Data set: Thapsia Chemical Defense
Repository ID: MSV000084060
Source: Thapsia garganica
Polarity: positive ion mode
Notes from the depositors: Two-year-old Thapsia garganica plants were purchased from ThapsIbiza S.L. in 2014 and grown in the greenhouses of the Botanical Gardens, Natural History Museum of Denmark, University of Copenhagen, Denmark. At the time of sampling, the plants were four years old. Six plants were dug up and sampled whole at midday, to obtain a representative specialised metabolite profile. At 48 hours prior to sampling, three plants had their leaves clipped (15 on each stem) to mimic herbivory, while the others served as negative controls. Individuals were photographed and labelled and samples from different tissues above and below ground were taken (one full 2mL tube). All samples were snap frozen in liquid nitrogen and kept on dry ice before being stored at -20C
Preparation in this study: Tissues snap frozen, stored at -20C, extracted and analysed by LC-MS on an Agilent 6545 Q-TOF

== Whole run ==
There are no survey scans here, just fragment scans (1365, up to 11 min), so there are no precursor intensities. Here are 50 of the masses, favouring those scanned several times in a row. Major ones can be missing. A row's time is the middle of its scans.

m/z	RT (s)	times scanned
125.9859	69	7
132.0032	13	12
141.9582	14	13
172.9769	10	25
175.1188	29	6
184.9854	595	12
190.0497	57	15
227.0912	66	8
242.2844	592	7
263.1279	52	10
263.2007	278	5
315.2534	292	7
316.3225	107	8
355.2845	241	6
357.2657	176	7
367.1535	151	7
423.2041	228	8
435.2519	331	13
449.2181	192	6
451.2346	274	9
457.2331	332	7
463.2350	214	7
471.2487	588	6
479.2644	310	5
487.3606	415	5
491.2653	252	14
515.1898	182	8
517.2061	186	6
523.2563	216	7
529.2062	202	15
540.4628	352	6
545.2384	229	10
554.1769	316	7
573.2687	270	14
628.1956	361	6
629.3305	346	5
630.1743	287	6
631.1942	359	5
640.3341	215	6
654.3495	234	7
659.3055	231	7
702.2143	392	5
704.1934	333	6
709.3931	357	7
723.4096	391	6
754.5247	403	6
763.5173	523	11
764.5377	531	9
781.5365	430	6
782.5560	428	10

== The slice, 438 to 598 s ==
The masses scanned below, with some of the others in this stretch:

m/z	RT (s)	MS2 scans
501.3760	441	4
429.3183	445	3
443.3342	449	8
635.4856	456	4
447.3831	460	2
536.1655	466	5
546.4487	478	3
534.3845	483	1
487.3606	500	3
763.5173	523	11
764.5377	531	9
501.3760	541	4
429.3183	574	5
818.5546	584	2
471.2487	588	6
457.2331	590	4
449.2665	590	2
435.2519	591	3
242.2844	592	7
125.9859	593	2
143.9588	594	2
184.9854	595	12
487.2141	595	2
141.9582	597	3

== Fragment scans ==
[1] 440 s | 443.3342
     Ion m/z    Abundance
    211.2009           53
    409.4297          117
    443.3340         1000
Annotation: Tentative composition C23H48NaO6+. A better scan would help confirm this.

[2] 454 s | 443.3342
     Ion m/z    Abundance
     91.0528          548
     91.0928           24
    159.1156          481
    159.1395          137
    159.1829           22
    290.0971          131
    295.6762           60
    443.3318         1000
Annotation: Tentative composition C23H48NaO6+. A better scan would help confirm this.

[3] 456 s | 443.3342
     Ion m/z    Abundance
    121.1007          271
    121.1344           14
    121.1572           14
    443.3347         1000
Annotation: Tentative composition C23H48NaO6+. A better scan would help confirm this. Confidence 0.70.
Ranked candidates for C23H48O6 [M+Na]+: 17% 2-[2-[2-[2-(2-tridecoxyethoxy)ethoxy]ethoxy]ethoxy]ethanol, CCCCCCCCCCCCCOCCOCCOCCOCCOCCO; 83% none of these
Peak assignments: 443.3347: C23H48NaO6+ (precursor); 121.1007: C9H13+

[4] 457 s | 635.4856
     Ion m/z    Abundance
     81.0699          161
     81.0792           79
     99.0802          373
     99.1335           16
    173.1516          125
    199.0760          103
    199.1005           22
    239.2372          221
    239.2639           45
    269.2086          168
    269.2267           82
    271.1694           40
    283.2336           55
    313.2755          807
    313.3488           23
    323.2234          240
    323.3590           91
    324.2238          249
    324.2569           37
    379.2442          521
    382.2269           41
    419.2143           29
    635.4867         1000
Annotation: Low-mass fragments fit 99.0802 C6H11O+, 81.0699 C6H9+.

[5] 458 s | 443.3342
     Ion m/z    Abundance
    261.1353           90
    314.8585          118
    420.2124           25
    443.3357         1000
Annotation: Tentative composition C23H48NaO6+. A better scan would help confirm this.

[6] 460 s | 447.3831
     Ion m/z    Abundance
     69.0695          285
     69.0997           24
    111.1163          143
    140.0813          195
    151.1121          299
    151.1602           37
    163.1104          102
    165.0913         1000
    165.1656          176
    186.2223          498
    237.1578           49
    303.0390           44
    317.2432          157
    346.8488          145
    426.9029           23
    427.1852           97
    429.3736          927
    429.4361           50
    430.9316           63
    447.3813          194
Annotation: C29H51O3+; most likely C29H50O3 as [M+H]+. No structure assigned. Confidence 0.86. Class: Prenol lipids.
Ranked candidates for C29H50O3 [M+H]+: 36% Tocopherylquinone, CC1=C(C)C(=O)C(CCC(C)(O)CCCC(C)CCCC(C)CCCC(C)C)=C(C)C1=O; 10% 13-hydroxy-alpha-tocopherol, Cc1c(C)c2c(c(C)c1O)CCC(C)(CCCC(C)CCCC(C)CCCC(C)CO)O2; 9% Cc1c(C)c2c(c(C)c1O)CCC(C)(CCCC(C)CCCC(C)CCCC(C)(C)O)O2; 9% Cc1c(C)c2c(c(C)c1O)CCC(C)(CCCC(C)CCCC(C)CCC(O)C(C)C)O2; 6% Cc1c(C)c2c(c(C)c1O)CCC(C)(CCCC(C)CC(O)CC(C)CCCC(C)C)O2; 30% none of these
Peak assignments: 447.3813: C29H51O3+ (precursor); 429.3736: C29H49O2+ loss of H2O; 165.0913: C10H13O2+; 163.1104: C11H15O+; 151.1121: C10H15O+; 111.1163: C8H15+; 69.0695: C5H9+

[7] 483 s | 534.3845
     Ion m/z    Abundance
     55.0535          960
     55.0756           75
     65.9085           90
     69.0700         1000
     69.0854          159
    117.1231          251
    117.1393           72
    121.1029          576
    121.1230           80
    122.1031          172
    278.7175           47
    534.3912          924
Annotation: Low-mass fragments fit 69.0700 C5H9+, 55.0535 C4H7+.

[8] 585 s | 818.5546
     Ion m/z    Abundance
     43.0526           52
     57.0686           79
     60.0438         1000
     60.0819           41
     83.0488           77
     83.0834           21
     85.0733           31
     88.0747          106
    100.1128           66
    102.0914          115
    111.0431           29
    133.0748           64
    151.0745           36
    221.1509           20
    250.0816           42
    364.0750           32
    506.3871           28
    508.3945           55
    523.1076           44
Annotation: Low-mass fragments fit 102.0914 C5H12NO+, 83.0488 C5H7O+, 60.0438 C2H6NO+.

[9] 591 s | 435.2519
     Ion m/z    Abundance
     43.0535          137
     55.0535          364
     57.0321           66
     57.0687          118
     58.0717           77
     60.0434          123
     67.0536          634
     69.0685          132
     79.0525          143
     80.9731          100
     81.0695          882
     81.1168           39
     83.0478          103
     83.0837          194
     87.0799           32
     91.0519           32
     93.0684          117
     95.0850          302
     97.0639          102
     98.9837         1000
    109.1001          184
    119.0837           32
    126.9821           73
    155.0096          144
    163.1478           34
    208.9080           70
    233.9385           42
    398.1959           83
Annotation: A weak lead: LPA 18:2, C21H39O7P, [M+H]+. A better scan would help confirm this. Confidence 0.69.
Peak assignments: 155.0096: C3H8O5P+; 109.1001: C8H13+; 98.9837: H4O4P+; 97.0639: C6H9O+; 95.0850: C7H11+; 81.0695: C6H9+; 80.9731: H2O3P+; 67.0536: C5H7+; 55.0535: C4H7+; 43.0535: C3H7+

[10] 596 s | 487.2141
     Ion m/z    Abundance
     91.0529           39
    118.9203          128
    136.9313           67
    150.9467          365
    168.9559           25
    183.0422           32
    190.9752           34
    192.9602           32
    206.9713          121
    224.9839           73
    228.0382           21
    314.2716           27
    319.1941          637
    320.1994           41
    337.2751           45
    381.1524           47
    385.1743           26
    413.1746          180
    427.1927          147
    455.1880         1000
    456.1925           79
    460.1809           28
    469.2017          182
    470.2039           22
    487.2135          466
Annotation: Mass differences fit H2O to 469.2017, CH4O to 455.1880, C2H4O2 to 427.1927.

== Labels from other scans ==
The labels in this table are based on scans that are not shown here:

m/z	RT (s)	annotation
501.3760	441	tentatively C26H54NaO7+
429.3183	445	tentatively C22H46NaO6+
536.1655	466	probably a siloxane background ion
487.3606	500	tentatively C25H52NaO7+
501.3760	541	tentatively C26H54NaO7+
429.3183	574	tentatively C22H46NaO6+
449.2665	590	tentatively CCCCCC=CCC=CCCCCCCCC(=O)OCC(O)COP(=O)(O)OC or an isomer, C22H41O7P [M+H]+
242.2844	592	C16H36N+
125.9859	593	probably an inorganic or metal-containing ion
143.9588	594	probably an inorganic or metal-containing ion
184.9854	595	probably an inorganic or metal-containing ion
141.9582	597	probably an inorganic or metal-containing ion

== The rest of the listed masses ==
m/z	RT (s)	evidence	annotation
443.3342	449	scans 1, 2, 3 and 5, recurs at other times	tentatively C23H48NaO6+ (perhaps background, or a peak's tail)
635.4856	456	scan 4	unknown
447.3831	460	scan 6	probably C29H50O3 [M+H]+
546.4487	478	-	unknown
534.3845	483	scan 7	unknown
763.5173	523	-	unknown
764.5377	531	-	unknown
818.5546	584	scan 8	unknown
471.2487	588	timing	probably [M+Na]+ of the molecule that gives 449.2665 (tentatively CCCCCC=CCC=CCCCCCCCC(=O)OCC(O)COP(=O)(O)OC or an isomer)
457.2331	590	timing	probably [M+Na]+ of the molecule that gives 435.2519 (tentatively LPA 18:2)
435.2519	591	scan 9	tentatively LPA 18:2, C21H39O7P [M+H]+
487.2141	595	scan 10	unknown

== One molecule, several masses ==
- At 590 s, 2 masses probably come from one molecule, tentatively CCCCCC=CCC=CCCCCCCCC(=O)OCC(O)COP(=O)(O)OC or an isomer (C22H41O7P): 449.2665 [M+H]+ and 471.2487 [M+Na]+.
- At 591 s, 2 masses probably come from one molecule, tentatively LPA 18:2 (C21H39O7P): 435.2519 [M+H]+ and 457.2331 [M+Na]+.